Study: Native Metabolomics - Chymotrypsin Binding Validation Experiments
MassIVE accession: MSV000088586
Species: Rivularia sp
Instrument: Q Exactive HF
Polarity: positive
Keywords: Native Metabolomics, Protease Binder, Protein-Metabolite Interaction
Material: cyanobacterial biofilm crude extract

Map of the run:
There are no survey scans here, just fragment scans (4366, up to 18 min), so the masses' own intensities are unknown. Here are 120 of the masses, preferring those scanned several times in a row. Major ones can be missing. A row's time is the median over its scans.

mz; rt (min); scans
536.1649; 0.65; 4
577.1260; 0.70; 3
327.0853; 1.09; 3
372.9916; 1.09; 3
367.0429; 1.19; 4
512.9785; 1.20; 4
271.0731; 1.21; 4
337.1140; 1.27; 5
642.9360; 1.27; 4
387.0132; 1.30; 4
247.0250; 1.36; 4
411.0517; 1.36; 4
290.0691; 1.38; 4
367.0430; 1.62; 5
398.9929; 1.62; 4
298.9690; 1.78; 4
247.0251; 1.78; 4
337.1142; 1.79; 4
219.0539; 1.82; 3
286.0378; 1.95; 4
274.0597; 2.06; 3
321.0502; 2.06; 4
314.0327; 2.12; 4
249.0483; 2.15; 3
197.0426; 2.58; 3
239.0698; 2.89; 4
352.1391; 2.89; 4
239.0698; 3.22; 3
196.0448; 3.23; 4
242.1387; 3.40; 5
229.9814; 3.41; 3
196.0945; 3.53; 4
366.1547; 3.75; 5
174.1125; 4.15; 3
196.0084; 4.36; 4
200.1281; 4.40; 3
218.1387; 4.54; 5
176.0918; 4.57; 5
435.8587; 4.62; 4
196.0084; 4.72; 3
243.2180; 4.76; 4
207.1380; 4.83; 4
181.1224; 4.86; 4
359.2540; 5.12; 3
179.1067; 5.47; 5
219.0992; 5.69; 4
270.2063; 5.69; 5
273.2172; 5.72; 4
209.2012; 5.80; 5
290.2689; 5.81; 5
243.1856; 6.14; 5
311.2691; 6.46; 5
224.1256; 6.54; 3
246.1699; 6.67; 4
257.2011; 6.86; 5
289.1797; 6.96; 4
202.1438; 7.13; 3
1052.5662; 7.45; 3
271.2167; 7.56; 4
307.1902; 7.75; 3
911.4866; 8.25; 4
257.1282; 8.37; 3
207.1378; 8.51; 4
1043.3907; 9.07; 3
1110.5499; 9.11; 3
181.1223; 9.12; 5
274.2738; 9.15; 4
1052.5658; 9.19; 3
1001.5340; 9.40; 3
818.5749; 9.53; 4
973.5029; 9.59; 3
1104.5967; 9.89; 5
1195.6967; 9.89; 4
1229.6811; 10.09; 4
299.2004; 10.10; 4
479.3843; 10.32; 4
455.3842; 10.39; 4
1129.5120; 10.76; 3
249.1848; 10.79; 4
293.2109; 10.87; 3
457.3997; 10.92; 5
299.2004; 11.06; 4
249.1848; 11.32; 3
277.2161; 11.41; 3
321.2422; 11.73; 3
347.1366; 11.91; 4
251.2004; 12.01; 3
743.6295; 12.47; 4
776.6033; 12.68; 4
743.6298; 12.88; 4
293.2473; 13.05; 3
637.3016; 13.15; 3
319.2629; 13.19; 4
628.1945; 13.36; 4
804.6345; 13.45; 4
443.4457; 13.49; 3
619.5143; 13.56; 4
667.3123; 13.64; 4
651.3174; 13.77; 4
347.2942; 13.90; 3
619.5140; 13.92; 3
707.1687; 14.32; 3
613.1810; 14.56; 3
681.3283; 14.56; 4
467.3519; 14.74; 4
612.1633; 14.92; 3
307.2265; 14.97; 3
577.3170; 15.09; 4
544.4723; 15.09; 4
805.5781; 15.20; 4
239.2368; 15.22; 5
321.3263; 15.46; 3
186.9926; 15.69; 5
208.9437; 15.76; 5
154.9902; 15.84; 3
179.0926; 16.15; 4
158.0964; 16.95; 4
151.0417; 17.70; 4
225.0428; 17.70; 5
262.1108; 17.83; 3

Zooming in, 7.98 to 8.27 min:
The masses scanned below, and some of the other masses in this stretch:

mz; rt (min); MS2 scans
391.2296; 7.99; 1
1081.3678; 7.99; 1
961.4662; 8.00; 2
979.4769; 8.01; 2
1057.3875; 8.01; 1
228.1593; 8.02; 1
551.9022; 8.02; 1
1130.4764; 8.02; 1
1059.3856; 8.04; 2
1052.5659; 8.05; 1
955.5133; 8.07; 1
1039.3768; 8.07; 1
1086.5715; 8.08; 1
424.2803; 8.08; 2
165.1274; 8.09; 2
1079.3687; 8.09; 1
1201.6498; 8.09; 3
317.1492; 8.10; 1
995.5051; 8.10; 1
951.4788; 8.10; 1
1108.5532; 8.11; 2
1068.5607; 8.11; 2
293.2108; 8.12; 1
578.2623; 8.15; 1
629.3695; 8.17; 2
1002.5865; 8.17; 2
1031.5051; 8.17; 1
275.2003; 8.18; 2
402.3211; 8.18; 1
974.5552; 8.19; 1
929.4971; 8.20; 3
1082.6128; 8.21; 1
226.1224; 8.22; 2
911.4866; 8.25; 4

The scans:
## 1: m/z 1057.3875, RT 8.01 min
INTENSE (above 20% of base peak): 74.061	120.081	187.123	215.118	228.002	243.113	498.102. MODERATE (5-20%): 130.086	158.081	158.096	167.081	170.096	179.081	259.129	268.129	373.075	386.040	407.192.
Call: Small ions: 158.096 C11H12N+, 158.081 C7H12NO3+, 130.086 C6H12NO2+, 120.081 C8H10N+, 74.061 C3H8NO+. Possible markers: 120.081 (phenylalanine immonium). No confident formula. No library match.

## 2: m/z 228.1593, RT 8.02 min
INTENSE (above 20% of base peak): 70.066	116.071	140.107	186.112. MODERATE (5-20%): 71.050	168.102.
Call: C12H22NO3+; most likely C12H21NO3 as [M+H]+. No structure assigned.
Peaks: 70.066 C4H8N+ (loss of C8H14O3); 71.050 C4H7O+ (loss of C8H15NO2); 116.071 C5H10NO2+ (loss of C7H12O); 140.107 C8H14NO+ (loss of C4H8O2); 168.102 C9H14NO2+ (loss of C3H8O); 186.112 C9H16NO3+ (loss of C3H6)

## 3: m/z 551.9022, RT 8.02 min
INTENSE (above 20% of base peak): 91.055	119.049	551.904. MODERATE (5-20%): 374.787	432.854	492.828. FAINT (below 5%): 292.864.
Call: Tentative formulas, best first: C12H13Cl2KNO15S+, score 0.60. If right, neutral C12H13Cl2NO15S, [M+K]+. If C12H13Cl2KNO15S+: fragment formulas: 119.049 C8H7O+, 91.055 C7H7+. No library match.

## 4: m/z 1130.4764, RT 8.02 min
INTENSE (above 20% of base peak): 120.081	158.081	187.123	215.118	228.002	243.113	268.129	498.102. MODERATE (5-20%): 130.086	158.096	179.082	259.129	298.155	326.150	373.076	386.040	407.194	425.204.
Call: Small ions: 130.086 C6H12NO2+, 120.081 C8H10N+. Possible markers: 120.081 (phenylalanine immonium). No confident formula. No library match.

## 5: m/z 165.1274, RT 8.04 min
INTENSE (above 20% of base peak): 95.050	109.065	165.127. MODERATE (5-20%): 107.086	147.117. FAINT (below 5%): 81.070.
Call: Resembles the [M+H]+ spectrum of Cashmeran (CC1C(C)(C)C2=C(C(=O)CCC2)C1(C)C, m/z 207.1743); the precursor differs by -C3H6. (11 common, 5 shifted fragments) Formula C11H16O, [M+H]+. Treat the relationship as a lead only.
Peaks: 81.070 C6H9+ (loss of C5H8O); 95.050 C6H7O+ (loss of C5H10); 107.086 C8H11+ (loss of C3H6O); 109.065 C7H9O+ (loss of C4H8); 147.117 C11H15+ (loss of H2O); 165.127 C11H17O+ (precursor)

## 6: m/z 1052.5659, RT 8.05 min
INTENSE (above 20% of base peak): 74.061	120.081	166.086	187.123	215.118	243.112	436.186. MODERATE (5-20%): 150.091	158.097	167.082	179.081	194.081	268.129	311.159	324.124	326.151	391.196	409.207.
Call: Small ions: 167.082 C8H11N2O2+, 158.097 C11H12N+, 150.091 C9H12NO+, 120.081 C8H10N+, 74.061 C3H8NO+. Possible markers: 120.081 (phenylalanine immonium). No confident formula. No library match.

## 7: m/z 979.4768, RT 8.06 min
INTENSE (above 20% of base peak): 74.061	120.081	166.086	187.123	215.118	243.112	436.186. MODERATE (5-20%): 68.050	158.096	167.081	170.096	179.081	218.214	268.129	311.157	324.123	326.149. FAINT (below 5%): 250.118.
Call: Small ions: 120.081 C8H10N+, 74.061 C3H8NO+, 68.050 C4H6N+. Possible markers: 120.081 (phenylalanine immonium). No confident formula. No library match.

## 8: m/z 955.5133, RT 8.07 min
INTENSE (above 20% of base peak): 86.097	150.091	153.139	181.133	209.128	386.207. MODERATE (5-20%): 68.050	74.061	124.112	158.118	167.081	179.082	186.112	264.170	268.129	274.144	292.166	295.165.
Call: Small ions: 158.118 C8H16NO2+, 153.139 C9H17N2+, 150.091 C9H12NO+, 124.112 C8H14N+, 86.097 C5H12N+, 74.061 C3H8NO+, 68.050 C4H6N+. Possible markers: 86.097 (leucine or isoleucine immonium). No confident formula. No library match.

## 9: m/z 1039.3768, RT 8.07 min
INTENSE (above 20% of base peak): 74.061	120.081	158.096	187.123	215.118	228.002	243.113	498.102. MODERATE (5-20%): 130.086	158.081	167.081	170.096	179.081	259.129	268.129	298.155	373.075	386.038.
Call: Small ions: 167.081 C8H11N2O2+, 158.096 C11H12N+, 158.081 C7H12NO3+, 130.086 C6H12NO2+, 120.081 C8H10N+, 74.061 C3H8NO+. Possible markers: 120.081 (phenylalanine immonium). No confident formula. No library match.

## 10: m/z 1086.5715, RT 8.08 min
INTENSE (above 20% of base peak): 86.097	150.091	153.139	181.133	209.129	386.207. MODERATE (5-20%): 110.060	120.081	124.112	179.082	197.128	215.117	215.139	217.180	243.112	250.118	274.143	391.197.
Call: Small ions: 153.139 C9H17N2+, 150.091 C9H12NO+, 124.112 C8H14N+, 120.081 C8H10N+, 86.097 C5H12N+. Possible markers: 86.097 (leucine or isoleucine immonium). No confident formula. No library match.

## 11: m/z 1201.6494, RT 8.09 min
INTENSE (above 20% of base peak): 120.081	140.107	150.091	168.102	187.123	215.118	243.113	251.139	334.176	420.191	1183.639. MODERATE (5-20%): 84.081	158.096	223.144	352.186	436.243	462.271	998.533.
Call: Ion formula probably C61H89N10O15+.
Peaks: 84.081 C5H10N+; 120.081 C8H10N+; 140.107 C8H14NO+; 150.091 C9H12NO+; 158.096 C11H12N+; 168.102 C9H14NO2+; 187.123 C12H15N2+; 215.118 C13H15N2O+; 223.144 C12H19N2O2+; 243.113 C14H15N2O2+; 251.139 C11H17N5O2+•; 334.176 C15H22N6O3+•; 436.243 C18H30N9O4+; 462.271 C22H40NO9+; 998.533 C51H76N5O15+

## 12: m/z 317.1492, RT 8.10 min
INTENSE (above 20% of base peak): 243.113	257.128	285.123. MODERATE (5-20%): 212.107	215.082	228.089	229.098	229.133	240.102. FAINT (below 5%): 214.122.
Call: C17H21N2O4+; most likely C17H20N2O4 as [M+H]+. No structure assigned.
Peaks: 212.107 C14H14NO+ (loss of C3H7NO3); 215.082 C12H11N2O2+ (loss of C5H10O2); 229.098 C13H13N2O2+ (loss of C4H8O2); 229.133 C14H17N2O+ (loss of C3H4O3); 240.102 C15H14NO2+ (loss of C2H7NO2); 243.113 C14H15N2O2+ (loss of C3H6O2); 257.128 C15H17N2O2+ (loss of C2H4O2); 285.123 C16H17N2O3+ (loss of CH4O)

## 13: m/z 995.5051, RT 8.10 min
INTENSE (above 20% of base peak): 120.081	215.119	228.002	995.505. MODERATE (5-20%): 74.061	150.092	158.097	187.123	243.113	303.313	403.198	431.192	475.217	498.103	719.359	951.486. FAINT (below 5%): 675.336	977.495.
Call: Small ions: 158.097 C11H12N+, 150.092 C9H12NO+, 120.081 C8H10N+, 74.061 C3H8NO+. Possible markers: 120.081 (phenylalanine immonium). No confident formula. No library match.

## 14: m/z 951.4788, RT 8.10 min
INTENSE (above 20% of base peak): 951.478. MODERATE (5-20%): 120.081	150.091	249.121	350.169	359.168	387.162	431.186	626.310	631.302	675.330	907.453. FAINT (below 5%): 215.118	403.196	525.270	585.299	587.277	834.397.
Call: Small ions: 150.091 C9H12NO+, 120.081 C8H10N+. Possible markers: 120.081 (phenylalanine immonium). No confident formula. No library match.

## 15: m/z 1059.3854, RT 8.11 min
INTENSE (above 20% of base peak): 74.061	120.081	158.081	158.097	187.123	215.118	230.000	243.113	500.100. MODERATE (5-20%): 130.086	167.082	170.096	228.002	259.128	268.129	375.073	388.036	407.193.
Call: Small ions: 170.096 C12H12N+, 167.082 C8H11N2O2+, 158.097 C11H12N+, 158.081 C7H12NO3+, 130.086 C6H12NO2+, 120.081 C8H10N+, 74.061 C3H8NO+. Possible markers: 120.081 (phenylalanine immonium). No confident formula. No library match.

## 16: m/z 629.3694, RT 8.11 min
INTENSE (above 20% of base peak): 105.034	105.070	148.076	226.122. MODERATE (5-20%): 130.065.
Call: Small ions: 148.076 C9H10NO+, 130.065 C9H8N+, 105.070 C8H9+. Tentative formulas, best first: C37H49N4O5+, score 0.13. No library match.

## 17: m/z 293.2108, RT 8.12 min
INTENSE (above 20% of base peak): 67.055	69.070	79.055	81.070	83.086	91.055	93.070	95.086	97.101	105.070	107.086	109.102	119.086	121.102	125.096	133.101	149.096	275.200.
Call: Ion formula C18H29O3+; adduct and structure open.
Peaks: 67.055 C5H7+; 69.070 C5H9+; 79.055 C6H7+; 81.070 C6H9+; 83.086 C6H11+; 91.055 C7H7+; 93.070 C7H9+; 95.086 C7H11+ (loss of C11H18O3); 97.101 C7H13+ (loss of C11H16O3); 105.070 C8H9+ (loss of C10H20O3); 107.086 C8H11+ (loss of C10H18O3); 109.102 C8H13+ (loss of C10H16O3); 119.086 C9H11+ (loss of C9H18O3); 121.102 C9H13+ (loss of C9H16O3); 125.096 C8H13O+ (loss of C10H16O2); 133.101 C10H13+ (loss of C8H16O3); 149.096 C10H13O+ (loss of C8H16O2); 275.200 C18H27O2+ (loss of H2O)

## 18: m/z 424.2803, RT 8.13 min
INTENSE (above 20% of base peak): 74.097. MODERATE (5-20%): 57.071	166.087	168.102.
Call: Tentative formulas, best first: C22H38N3O5+, score 0.81. If right, neutral C22H37N3O5, [M+H]+. If C22H38N3O5+: fragment formulas: 168.102 C9H14NO2+, 166.087 C9H12NO2+, 74.097 C4H12N+, 57.071 C4H9+. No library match.

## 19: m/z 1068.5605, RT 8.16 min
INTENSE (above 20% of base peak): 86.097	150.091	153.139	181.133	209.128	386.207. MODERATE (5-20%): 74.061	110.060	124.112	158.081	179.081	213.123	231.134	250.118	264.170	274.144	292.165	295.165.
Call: Small ions: 158.081 C7H12NO3+, 153.139 C9H17N2+, 150.091 C9H12NO+, 124.112 C8H14N+, 110.060 C6H8NO+, 86.097 C5H12N+, 74.061 C3H8NO+. Possible markers: 86.097 (leucine or isoleucine immonium). No confident formula. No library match.

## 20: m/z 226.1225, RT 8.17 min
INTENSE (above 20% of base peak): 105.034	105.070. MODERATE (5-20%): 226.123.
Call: Ion formula C15H16NO+; adduct and structure open. Likely class: Benzene and substituted derivatives.
Peaks: 105.034 C7H5O+ (loss of C8H11N); 105.070 C8H9+ (loss of C7H7NO); 226.123 C15H16NO+ (precursor)

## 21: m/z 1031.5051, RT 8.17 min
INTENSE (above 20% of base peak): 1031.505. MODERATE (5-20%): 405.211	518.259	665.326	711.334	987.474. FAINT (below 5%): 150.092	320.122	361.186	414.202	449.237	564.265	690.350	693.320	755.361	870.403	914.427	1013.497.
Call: Precursor loses H2O to 1013.497. Small ions: 150.092 C9H12NO+. No confident formula. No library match.

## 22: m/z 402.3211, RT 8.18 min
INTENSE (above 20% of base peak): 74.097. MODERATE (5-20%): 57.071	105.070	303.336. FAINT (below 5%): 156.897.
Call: Ion formula probably C22H44NO5+.
Peaks: 57.071 C4H9+; 74.097 C4H12N+; 105.070 C8H9+

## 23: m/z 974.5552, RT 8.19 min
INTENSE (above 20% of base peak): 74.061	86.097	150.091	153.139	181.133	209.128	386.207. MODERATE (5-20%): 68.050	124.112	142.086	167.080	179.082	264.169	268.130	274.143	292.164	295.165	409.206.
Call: Small ions: 150.091 C9H12NO+, 124.112 C8H14N+, 86.097 C5H12N+, 74.061 C3H8NO+, 68.050 C4H6N+. Possible markers: 86.097 (leucine or isoleucine immonium). No confident formula. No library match.

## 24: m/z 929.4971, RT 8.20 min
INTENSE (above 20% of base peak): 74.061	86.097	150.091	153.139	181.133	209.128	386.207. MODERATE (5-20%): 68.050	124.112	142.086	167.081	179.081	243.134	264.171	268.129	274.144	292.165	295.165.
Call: Small ions: 153.139 C9H17N2+, 150.091 C9H12NO+, 142.086 C7H12NO2+, 124.112 C8H14N+, 86.097 C5H12N+, 74.061 C3H8NO+, 68.050 C4H6N+. Possible markers: 86.097 (leucine or isoleucine immonium). No confident formula. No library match.

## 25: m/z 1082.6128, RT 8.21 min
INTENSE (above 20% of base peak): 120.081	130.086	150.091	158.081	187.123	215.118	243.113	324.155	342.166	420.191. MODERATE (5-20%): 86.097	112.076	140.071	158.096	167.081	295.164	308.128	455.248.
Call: Small ions: 150.091 C9H12NO+, 140.071 C7H10NO2+, 130.086 C6H12NO2+, 120.081 C8H10N+, 112.076 C6H10NO+, 86.097 C5H12N+. Possible markers: 120.081 (phenylalanine immonium). No confident formula. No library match.

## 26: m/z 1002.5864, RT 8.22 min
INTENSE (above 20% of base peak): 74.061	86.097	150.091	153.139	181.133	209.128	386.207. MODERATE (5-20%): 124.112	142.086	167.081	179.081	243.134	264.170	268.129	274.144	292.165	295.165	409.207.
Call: Small ions: 153.139 C9H17N2+, 150.091 C9H12NO+, 142.086 C7H12NO2+, 124.112 C8H14N+, 86.097 C5H12N+, 74.061 C3H8NO+. Possible markers: 86.097 (leucine or isoleucine immonium). No confident formula. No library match.

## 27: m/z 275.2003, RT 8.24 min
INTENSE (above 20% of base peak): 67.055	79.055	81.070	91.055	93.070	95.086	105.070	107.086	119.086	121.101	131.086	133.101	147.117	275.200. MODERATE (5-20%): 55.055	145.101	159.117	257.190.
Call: Ion formula C18H27O2+; adduct and structure open.
Peaks: 55.055 C4H7+; 67.055 C5H7+; 79.055 C6H7+ (loss of C12H20O2); 81.070 C6H9+ (loss of C12H18O2); 91.055 C7H7+ (loss of C11H20O2); 93.070 C7H9+ (loss of C11H18O2); 95.086 C7H11+ (loss of C11H16O2); 105.070 C8H9+ (loss of C10H18O2); 107.086 C8H11+ (loss of C10H16O2); 119.086 C9H11+ (loss of C9H16O2); 121.101 C9H13+ (loss of C9H14O2); 131.086 C10H11+ (loss of C8H16O2); 133.101 C10H13+ (loss of C8H14O2); 145.101 C11H13+ (loss of C7H14O2); 147.117 C11H15+ (loss of C7H12O2); 159.117 C12H15+ (loss of C6H12O2); 257.190 C18H25O+ (loss of H2O); 275.200 C18H27O2+ (precursor)

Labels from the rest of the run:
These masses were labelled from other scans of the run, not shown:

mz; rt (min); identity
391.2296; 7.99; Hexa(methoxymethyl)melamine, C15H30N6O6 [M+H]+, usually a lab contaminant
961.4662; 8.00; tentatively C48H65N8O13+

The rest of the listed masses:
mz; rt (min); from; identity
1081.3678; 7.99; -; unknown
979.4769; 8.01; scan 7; unknown
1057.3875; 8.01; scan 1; unknown
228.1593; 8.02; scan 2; probably C12H21NO3 [M+H]+
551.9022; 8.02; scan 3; unknown
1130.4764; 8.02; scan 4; unknown
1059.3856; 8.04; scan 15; unknown
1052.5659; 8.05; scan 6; unknown
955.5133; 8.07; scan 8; unknown
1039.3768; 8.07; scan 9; unknown
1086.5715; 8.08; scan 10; unknown
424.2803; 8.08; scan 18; unknown
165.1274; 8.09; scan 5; probably C11H16O [M+H]+
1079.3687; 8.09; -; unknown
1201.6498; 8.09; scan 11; tentatively C61H89N10O15+
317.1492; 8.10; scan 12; probably C17H20N2O4 [M+H]+
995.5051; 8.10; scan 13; unknown
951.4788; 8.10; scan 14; unknown
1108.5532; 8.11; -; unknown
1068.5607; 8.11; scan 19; unknown
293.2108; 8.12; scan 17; C18H29O3+
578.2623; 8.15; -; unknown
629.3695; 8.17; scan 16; unknown
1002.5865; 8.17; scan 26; unknown
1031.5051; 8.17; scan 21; unknown
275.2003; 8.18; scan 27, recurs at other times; C18H27O2+ (perhaps background, or a peak's tail)
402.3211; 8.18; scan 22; tentatively C22H44NO5+
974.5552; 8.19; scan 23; unknown
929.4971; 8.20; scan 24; unknown
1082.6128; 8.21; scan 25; unknown
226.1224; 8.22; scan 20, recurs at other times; C15H16NO+ (perhaps background, or a peak's tail)
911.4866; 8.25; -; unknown